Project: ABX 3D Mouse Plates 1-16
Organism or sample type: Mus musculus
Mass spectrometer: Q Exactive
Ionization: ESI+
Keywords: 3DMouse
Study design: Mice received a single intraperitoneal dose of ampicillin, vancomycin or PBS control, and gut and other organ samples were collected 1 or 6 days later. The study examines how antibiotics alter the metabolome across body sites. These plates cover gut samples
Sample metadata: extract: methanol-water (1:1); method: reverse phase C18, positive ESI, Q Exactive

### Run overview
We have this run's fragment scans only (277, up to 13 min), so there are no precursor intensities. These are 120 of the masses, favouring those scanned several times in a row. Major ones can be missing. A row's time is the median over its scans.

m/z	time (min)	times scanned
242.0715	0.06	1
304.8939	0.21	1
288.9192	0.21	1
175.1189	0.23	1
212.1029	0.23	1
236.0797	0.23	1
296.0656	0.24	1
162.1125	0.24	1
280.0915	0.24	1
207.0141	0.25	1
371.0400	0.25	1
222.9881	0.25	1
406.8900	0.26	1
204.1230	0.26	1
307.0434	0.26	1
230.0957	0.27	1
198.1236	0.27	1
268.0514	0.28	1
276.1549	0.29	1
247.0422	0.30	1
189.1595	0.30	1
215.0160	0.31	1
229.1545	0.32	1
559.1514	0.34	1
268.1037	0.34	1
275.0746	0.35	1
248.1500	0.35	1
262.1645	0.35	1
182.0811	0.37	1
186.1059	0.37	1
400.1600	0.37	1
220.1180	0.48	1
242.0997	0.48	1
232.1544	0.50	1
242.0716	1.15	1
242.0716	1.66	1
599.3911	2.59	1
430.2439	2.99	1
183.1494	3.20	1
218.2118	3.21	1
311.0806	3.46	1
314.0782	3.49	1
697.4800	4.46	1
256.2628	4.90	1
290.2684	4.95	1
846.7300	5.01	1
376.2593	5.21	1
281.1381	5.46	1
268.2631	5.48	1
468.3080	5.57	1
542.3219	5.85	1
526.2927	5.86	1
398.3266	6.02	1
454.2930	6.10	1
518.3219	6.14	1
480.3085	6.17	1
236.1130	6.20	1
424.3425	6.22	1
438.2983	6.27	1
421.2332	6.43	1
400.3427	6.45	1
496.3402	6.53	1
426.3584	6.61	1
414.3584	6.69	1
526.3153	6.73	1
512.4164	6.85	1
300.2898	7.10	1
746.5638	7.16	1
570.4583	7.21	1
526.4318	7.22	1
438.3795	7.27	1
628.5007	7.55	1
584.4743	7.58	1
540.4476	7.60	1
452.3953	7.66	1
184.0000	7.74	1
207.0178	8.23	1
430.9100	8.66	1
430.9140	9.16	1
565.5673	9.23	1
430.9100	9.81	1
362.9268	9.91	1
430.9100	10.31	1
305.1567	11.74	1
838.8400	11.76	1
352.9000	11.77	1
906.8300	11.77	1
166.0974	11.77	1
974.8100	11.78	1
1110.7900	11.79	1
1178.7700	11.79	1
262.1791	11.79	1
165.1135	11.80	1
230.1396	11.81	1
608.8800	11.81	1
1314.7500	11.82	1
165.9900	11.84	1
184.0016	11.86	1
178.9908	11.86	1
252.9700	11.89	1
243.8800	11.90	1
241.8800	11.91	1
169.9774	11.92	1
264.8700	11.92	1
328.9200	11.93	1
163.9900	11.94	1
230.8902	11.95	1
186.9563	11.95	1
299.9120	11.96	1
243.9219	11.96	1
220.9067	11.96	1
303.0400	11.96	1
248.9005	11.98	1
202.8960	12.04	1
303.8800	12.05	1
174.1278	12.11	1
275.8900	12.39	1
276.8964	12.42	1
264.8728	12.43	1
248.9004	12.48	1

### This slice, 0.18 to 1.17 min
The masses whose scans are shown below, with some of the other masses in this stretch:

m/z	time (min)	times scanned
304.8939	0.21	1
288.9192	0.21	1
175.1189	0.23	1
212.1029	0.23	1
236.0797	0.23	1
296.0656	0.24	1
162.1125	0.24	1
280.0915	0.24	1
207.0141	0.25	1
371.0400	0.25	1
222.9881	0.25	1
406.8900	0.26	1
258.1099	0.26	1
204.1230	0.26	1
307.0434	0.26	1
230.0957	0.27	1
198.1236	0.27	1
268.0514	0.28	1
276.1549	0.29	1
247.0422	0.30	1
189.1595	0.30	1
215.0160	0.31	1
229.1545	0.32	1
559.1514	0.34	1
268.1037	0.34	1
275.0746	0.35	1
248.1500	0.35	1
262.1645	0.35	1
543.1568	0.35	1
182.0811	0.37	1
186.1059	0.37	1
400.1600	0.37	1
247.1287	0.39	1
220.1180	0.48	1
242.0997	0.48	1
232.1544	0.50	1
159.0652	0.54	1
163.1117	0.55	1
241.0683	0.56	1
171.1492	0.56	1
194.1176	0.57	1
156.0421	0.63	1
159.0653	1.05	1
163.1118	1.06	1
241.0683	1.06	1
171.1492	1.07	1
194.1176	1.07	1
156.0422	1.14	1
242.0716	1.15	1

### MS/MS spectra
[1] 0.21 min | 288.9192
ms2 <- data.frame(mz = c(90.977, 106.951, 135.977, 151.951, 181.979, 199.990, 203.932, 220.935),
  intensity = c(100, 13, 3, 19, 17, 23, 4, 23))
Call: Reads as inorganic or metal-containing ion.

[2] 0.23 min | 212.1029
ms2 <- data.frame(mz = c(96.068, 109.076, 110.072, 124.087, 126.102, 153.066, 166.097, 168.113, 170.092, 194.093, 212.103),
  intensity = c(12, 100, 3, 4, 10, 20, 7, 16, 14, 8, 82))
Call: Likely N-Acetyl-3-methylhistidine, CC(=O)NC(Cc1cncn1C)C(=O)O (C9H13N3O3, [M+H]+). Likely class: Carboxylic acids and derivatives.
Peaks: 109.076 C6H9N2+; 126.102 C6H12N3+ (loss of C3H2O3); 153.066 C7H9N2O2+ from *C(Cc1cncn1C)C(=O)O; 166.097 C8H12N3O+ (loss of CH2O2); 168.113 C8H14N3O+ (loss of CO2); 170.092 C7H12N3O2+ (loss of C2H2O); 194.093 C9H12N3O2+ (loss of H2O); 212.103 C9H14N3O3+ (precursor)
Chance of each structure for C9H13N3O3 [M+H]+: N-Acetyl-3-methylhistidine, CC(=O)NC(Cc1cncn1C)C(=O)O (0.71); N-Acetyl-1-methyl-histidine, CC(=O)NC(Cc1cn(C)cn1)C(=O)O (0.07); other (0.22)

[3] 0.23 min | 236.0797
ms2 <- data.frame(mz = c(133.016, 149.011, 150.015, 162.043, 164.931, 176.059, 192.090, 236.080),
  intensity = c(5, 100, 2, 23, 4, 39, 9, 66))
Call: Tentatively Hercynine, C[N+](C)(C)C(Cc1cnc[nH]1)C(=O)[O-] (C9H15N3O2, [M+K]+). Likely class: Carboxylic acids and derivatives. This ion alone may not settle the call.
Peaks: 133.016 C5H6KN2+; 149.011 C5H6KN2O+ (loss of C4H9NO); 162.043 C6H9KN3+ (loss of C3H6O2); 176.059 C7H11KN3+ (loss of C2H4O2); 192.090 C8H15KN3+ (loss of CO2); 236.080 C9H15KN3O2+ (precursor)

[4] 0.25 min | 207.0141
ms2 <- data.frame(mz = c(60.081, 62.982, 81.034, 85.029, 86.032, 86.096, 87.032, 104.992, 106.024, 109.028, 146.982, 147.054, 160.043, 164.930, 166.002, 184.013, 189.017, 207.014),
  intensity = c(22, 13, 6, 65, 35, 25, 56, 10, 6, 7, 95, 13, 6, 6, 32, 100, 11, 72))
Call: Tentative composition C5H9KN2NaO3+. This ion alone may not settle the call.

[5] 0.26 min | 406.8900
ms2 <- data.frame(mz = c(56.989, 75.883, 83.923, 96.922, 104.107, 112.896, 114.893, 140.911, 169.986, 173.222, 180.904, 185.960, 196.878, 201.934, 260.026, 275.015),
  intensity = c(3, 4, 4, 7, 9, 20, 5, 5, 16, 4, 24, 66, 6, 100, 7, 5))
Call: Reads as inorganic or metal-containing ion.

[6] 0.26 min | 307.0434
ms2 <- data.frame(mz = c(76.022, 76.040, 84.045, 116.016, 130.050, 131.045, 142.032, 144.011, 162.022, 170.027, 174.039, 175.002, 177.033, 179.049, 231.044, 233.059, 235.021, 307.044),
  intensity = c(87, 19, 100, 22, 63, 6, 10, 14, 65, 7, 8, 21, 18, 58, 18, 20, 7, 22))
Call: Precursor loses C5H8O4 to 175.002. By mass alone: 130.050 C5H8NO3+, 84.045 C4H6NO+, 76.040 C2H6NO2+. Possible markers: 84.045 (glutamate or glutamine fragment). Formula: undetermined. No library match.

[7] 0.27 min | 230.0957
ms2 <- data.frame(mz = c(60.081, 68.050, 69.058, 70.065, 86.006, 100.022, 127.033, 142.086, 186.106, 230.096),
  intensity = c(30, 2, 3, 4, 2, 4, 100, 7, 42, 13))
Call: Putatively Ergothioneine (C9H15N3O2S, [M+H]+): C[N+](C)(C)C(Cc1c[nH]c(=S)[nH]1)C(=O)[O-]. Compound class: Organic acids and derivatives > Carboxylic acids and derivatives.
Peaks: 60.081 C3H10N+ protonated trimethylamine; 68.050 C4H6N+; 86.006 C3H4NS+; 100.022 C4H6NS+; 127.033 C5H7N2S+; 186.106 C8H16N3S+ (loss of CO2); 230.096 C9H16N3O2S+ (precursor)

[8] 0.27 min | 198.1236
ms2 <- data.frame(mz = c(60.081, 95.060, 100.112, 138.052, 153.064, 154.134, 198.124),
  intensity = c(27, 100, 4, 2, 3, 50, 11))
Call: Elutes with scan 3, and together they fit one molecule, C9H15N3O2, as [M+K]+ there and [M+H]+ here. Likely Hercynine, C[N+](C)(C)C(Cc1cnc[nH]1)C(=O)[O-] (C9H15N3O2, [M+H]+). Likely class: Carboxylic acids and derivatives.
Peaks: 60.081 C3H10N+ protonated trimethylamine; 95.060 C5H7N2+; 154.134 C8H16N3+ (loss of CO2); 198.124 C9H16N3O2+ (precursor)
Chance of each structure for C9H15N3O2 [M+H]+: Hercynine, C[N+](C)(C)C(Cc1cnc[nH]1)C(=O)[O-] (0.71); other (0.29)

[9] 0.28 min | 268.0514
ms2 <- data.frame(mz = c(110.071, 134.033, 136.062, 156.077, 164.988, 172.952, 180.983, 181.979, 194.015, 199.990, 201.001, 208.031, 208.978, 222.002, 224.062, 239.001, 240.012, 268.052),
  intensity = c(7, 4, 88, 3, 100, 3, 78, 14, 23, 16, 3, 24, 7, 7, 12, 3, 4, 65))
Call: Appears at about the same time as scan 7, and together they fit one molecule, C9H15N3O2S, as [M+H]+ there and [M+K]+ here. Likely Ergothioneine, C[N+](C)(C)C(Cc1cnc([S-])[nH]1)C(=O)O (C9H15N3O2S, [M+K]+). Likely class: Carboxylic acids and derivatives. This ion alone may not settle the call.
Peaks: 110.071 C5H8N3+ histidine immonium; 164.988 C5H6KN2S+; 180.983 C5H6KN2OS+ (loss of C4H9NO); 181.979 C4H5KN3OS+ (loss of C5H10O); 194.015 C6H9KN3S+ (loss of C3H6O2); 199.990 C4H7KN3O2S+ (loss of C5H8); 208.031 C7H11KN3S+ (loss of C2H4O2); 208.978 C6H6KN2O2S+ from *C(Cc1cnc([S-])[nH]1)C(=O)O; 224.062 C8H15KN3S+ (loss of CO2); 268.052 C9H15KN3O2S+ (precursor)

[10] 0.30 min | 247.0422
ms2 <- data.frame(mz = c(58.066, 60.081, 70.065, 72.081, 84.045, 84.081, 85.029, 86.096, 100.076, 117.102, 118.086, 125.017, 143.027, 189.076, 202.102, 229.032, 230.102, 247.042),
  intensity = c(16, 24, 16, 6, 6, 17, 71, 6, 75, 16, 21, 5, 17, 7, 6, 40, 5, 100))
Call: Precursor loses H2O to 229.032. By mass alone: 85.029 C4H5O2+, 84.045 C4H6NO+. Possible markers: 85.029 (the acylcarnitine marker). Candidate ion formulas, none certain: C5H15N2O5S2+ 0.44. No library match.

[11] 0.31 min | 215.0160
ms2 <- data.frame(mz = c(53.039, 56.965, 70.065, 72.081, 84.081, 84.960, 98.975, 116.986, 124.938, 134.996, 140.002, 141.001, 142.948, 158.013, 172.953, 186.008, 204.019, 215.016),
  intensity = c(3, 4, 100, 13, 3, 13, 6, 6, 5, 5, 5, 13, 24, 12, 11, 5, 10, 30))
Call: Formula: undetermined. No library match.

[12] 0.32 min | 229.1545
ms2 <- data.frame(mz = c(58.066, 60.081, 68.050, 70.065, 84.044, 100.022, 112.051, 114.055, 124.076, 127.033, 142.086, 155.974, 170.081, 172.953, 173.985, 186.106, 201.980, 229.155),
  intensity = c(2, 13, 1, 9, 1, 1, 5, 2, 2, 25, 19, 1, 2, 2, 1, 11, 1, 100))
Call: The ion is C11H21N2O3+. This scan alone may not settle the call.
Peaks: 58.066 C3H8N+; 60.081 C3H10N+; 70.065 C4H8N+; 114.055 C5H8NO2+; 124.076 C7H10NO+; 142.086 C7H12NO2+ (loss of C4H9NO); 170.081 C8H12NO3+ (loss of C3H9N); 229.155 C11H21N2O3+ (precursor)
Chance of each structure for C11H20N2O3 [M]+: Tmap, CC(C(=O)N1CCCC1C(=O)[O-])[N+](C)(C)C (0.25); other (0.75)

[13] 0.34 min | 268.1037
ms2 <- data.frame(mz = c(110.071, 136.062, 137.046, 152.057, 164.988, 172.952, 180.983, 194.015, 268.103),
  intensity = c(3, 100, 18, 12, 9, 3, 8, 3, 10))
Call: Likely Adenosine, Nc1ncnc2c1ncn2C1OC(CO)C(O)C1O (C10H13N5O4, [M+H]+). Likely class: Purine nucleosides.
Peaks: 136.062 C5H6N5+ protonated adenine; 137.046 C5H5N4O+; 152.057 C5H6N5O+; 268.103 C10H14N5O4+ (precursor)
Chance of each structure for C10H13N5O4 [M+H]+: Adenosine, Nc1ncnc2c1ncn2C1OC(CO)C(O)C1O (0.89); other (0.11)

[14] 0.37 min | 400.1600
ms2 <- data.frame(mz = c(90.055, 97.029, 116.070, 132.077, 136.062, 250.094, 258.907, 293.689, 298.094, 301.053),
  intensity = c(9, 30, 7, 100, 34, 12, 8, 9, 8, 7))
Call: By mass alone: 136.062 C5H6N5+, 116.070 C5H10NO2+, 97.029 C5H5O2+, 90.055 C3H8NO2+. Possible markers: 136.062 (protonated adenine). Formula: undetermined. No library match.

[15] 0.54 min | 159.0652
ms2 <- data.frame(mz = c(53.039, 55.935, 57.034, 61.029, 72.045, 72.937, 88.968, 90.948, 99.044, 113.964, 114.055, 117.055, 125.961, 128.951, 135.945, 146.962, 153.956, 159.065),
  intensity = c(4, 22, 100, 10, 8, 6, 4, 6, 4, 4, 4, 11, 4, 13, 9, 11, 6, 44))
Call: Tentative composition C7H11O4+. May be an in-source fragment.
Peaks: 53.039 C4H5+; 57.034 C3H5O+; 61.029 C2H5O2+ (loss of C5H6O2); 99.044 C5H7O2+ (loss of C2H4O2); 117.055 C5H9O3+ (loss of C2H2O); 159.065 C7H11O4+ (precursor)

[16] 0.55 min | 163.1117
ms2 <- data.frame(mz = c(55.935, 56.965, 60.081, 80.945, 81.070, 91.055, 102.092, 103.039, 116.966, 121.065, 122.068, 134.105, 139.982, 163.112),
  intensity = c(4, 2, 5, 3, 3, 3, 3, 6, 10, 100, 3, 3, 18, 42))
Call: Likely formula C11H14O ([M+H]+, ion C11H15O+).
Peaks: 121.065 C8H9O+ (loss of C3H6); 163.112 C11H15O+ (precursor)
Chance of each structure for C11H14O [M+H]+: 4'-Isopropylacetophenone, CC(=O)c1ccc(C(C)C)cc1 (0.44); other (0.56)

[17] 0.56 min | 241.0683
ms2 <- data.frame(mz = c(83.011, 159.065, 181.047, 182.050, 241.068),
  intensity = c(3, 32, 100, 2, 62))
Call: Tentatively triacetin, CC(=O)OCC(COC(C)=O)OC(C)=O (C9H14O6, [M+Na]+). Likely class: Glycerolipids.
Peaks: 159.065 C7H11O4+ (loss of C2H3NaO2); 181.047 C7H10NaO4+ (loss of C2H4O2); 241.068 C9H14NaO6+ (precursor)
Chance of each structure for C9H14O6 [M+Na]+: triacetin, CC(=O)OCC(COC(C)=O)OC(C)=O (0.69); other (0.31)

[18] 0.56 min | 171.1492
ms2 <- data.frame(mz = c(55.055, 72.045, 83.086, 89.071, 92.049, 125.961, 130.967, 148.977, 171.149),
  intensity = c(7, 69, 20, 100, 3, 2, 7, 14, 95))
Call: Likely formula C9H18N2O ([M+H]+, ion C9H19N2O+).
Peaks: 55.055 C4H7+; 72.045 C3H6NO+ (loss of C6H13N); 83.086 C6H11+ (loss of C3H8N2O); 89.071 C3H9N2O+ (loss of C6H10); 171.149 C9H19N2O+ (precursor)
Chance of each structure for C9H18N2O [M+H]+: 3-Cyclohexyl-1,1-dimethylurea, CN(C)C(=O)NC1CCCCC1 (0.28); other (0.72)

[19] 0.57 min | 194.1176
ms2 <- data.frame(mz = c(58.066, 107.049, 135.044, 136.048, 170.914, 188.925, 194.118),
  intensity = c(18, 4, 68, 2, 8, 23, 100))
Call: Tentatively (4-carboxyphenyl)methyl-trimethylazanium, C[N+](C)(C)Cc1ccc(C(=O)O)cc1 or a related isomer (C11H16NO2, [M]+). Likely class: Benzene and substituted derivatives.
Peaks: 58.066 C3H8N+; 107.049 C7H7O+ (loss of C4H9NO); 135.044 C8H7O2+ (loss of C3H9N); 194.118 C11H16NO2+ (precursor)
Chance of each structure for C11H16NO2 [M]+: (4-carboxyphenyl)methyl-trimethylazanium, C[N+](C)(C)Cc1ccc(C(=O)O)cc1 (0.43); (3-carboxyphenyl)methyl-trimethylazanium, C[N+](C)(C)Cc1cccc(C(=O)O)c1 (0.03); other (0.54)

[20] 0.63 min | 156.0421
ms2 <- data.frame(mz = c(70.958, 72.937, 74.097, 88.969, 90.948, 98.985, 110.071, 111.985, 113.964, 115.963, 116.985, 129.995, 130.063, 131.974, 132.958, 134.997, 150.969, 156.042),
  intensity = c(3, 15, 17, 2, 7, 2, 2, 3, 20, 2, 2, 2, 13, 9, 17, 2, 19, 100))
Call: Reads as inorganic or metal-containing ion. This scan alone may not settle the call.

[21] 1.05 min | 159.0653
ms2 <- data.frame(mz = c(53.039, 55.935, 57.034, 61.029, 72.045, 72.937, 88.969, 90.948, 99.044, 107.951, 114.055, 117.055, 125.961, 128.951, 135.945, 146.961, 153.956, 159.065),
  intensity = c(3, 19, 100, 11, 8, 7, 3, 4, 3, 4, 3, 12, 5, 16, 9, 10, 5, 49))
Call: Tentative composition C7H11O4+. May be an in-source fragment.
Peaks: 57.034 C3H5O+; 61.029 C2H5O2+ (loss of C5H6O2); 117.055 C5H9O3+ (loss of C2H2O); 159.065 C7H11O4+ (precursor)

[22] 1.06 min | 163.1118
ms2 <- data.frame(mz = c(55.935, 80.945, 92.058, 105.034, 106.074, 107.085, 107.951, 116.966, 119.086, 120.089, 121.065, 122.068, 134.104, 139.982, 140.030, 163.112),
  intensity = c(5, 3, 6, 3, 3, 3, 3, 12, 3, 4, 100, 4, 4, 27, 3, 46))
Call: Likely formula C11H14O ([M+H]+, ion C11H15O+).
Peaks: 121.065 C8H9O+ (loss of C3H6); 163.112 C11H15O+ (precursor)
Chance of each structure for C11H14O [M+H]+: 4'-Isopropylacetophenone, CC(=O)c1ccc(C(C)C)cc1 (0.44); other (0.56)

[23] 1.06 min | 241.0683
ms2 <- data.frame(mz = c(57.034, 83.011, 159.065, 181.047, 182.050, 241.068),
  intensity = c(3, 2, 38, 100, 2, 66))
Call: Tentatively triacetin, CC(=O)OCC(COC(C)=O)OC(C)=O (C9H14O6, [M+Na]+). Likely class: Glycerolipids.
Peaks: 159.065 C7H11O4+ (loss of C2H3NaO2); 181.047 C7H10NaO4+ (loss of C2H4O2); 241.068 C9H14NaO6+ (precursor)
Chance of each structure for C9H14O6 [M+Na]+: triacetin, CC(=O)OCC(COC(C)=O)OC(C)=O (0.69); other (0.31)

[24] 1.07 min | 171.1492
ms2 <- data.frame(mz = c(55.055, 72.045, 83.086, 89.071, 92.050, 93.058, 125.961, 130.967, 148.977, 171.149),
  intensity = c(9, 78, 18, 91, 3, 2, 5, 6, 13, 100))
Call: Likely formula C9H18N2O ([M+H]+, ion C9H19N2O+).
Peaks: 55.055 C4H7+; 72.045 C3H6NO+ (loss of C6H13N); 83.086 C6H11+ (loss of C3H8N2O); 89.071 C3H9N2O+ (loss of C6H10); 171.149 C9H19N2O+ (precursor)
Chance of each structure for C9H18N2O [M+H]+: 3-Cyclohexyl-1,1-dimethylurea, CN(C)C(=O)NC1CCCCC1 (0.28); other (0.72)

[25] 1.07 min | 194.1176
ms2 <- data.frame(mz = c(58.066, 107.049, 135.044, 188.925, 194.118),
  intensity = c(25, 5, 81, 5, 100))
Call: Tentatively (4-carboxyphenyl)methyl-trimethylazanium, C[N+](C)(C)Cc1ccc(C(=O)O)cc1 (C11H16NO2, [M]+).
Peaks: 58.066 C3H8N+; 107.049 C7H7O+ (loss of C4H9NO); 135.044 C8H7O2+ (loss of C3H9N); 194.118 C11H16NO2+ (precursor)
Chance of each structure for C11H16NO2 [M]+: (4-carboxyphenyl)methyl-trimethylazanium, C[N+](C)(C)Cc1ccc(C(=O)O)cc1 (0.58); (3-carboxyphenyl)methyl-trimethylazanium, C[N+](C)(C)Cc1cccc(C(=O)O)c1 (0.06); other (0.36)

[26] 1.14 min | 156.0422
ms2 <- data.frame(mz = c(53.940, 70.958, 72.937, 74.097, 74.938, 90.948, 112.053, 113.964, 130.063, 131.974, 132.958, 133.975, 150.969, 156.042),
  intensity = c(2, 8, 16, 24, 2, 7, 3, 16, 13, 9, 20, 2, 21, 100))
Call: Reads as inorganic or metal-containing ion. This scan alone may not settle the call.

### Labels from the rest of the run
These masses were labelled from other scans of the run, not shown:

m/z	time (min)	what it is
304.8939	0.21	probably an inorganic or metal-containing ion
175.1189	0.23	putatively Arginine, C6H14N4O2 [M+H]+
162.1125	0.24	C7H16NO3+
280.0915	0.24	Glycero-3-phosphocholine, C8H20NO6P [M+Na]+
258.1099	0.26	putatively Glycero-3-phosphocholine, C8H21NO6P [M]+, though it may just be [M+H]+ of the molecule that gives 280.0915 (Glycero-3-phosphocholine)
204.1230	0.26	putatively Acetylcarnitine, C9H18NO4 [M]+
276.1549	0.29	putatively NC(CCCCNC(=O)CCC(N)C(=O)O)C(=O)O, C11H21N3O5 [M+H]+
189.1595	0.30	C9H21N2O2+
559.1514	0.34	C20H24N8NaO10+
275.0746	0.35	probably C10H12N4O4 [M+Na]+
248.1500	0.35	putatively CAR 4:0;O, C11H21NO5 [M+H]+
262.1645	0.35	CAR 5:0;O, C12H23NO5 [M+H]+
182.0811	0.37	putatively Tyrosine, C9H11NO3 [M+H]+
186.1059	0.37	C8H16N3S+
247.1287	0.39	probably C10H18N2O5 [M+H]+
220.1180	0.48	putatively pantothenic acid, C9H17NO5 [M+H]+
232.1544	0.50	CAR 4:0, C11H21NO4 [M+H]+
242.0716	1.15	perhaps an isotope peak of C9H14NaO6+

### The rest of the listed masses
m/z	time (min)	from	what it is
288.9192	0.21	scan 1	probably an inorganic or metal-containing ion
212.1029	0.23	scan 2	likely N-Acetyl-3-methylhistidine, C9H13N3O3 [M+H]+
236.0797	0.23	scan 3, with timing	probably [M+K]+ of the molecule that gives 198.1236 (likely Hercynine)
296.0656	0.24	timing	probably [M+K]+ of the molecule that gives 280.0915 (Glycero-3-phosphocholine)
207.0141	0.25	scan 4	tentatively C5H9KN2NaO3+
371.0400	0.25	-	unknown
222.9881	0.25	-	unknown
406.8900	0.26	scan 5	probably an inorganic or metal-containing ion
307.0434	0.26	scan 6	unknown
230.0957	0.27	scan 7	putatively Ergothioneine, C9H15N3O2S [M+H]+
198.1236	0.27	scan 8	likely Hercynine, C9H15N3O2 [M+H]+
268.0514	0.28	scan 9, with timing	probably [M+K]+ of the molecule that gives 230.0957 (putatively Ergothioneine)
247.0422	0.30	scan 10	unknown
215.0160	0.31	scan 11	unknown
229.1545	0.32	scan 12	probably C11H21N2O3+
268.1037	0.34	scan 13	likely Adenosine, C10H13N5O4 [M+H]+
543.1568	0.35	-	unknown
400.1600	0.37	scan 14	unknown
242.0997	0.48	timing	probably [M+Na]+ of the molecule that gives 220.1180 (putatively pantothenic acid)
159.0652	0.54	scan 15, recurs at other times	tentatively C7H11O4+ (perhaps background, or a peak's tail)
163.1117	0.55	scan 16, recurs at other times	probably C11H14O [M+H]+ (perhaps background, or a peak's tail)
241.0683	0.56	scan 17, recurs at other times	tentatively triacetin, C9H14O6 [M+Na]+ (perhaps background, or a peak's tail)
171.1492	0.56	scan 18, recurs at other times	probably C9H18N2O [M+H]+ (perhaps background, or a peak's tail)
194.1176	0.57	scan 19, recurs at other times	tentatively (4-carboxyphenyl)methyl-trimethylazanium or an isomer, C11H16NO2 [M]+, usually a lab contaminant (perhaps background, or a peak's tail)
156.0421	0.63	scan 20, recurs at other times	probably an inorganic or metal-containing ion (perhaps background, or a peak's tail)
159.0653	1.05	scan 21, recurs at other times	tentatively C7H11O4+ (perhaps background, or a peak's tail)
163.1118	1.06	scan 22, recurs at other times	probably C11H14O [M+H]+ (perhaps background, or a peak's tail)
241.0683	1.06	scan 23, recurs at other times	tentatively triacetin, C9H14O6 [M+Na]+ (perhaps background, or a peak's tail)
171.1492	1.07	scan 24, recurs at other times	probably C9H18N2O [M+H]+ (perhaps background, or a peak's tail)
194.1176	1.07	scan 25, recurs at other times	tentatively (4-carboxyphenyl)methyl-trimethylazanium, C11H16NO2 [M]+, usually a lab contaminant (perhaps background, or a peak's tail)
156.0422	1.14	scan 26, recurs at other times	probably an inorganic or metal-containing ion (perhaps background, or a peak's tail)

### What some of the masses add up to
- At 0.24 min, 2 masses probably come from one molecule, Glycero-3-phosphocholine (C8H20NO6P): 280.0915 [M+Na]+ and 296.0656 [M+K]+.
- At 0.27 min, 2 masses probably come from one molecule, putatively Ergothioneine (C9H15N3O2S): 230.0957 [M+H]+ and 268.0514 [M+K]+.
- At 0.27 min, 2 masses probably come from one molecule, likely Hercynine (C9H15N3O2): 198.1236 [M+H]+ and 236.0797 [M+K]+.
- At 0.48 min, 2 masses probably come from one molecule, putatively pantothenic acid (C9H17NO5): 220.1180 [M+H]+ and 242.0997 [M+Na]+.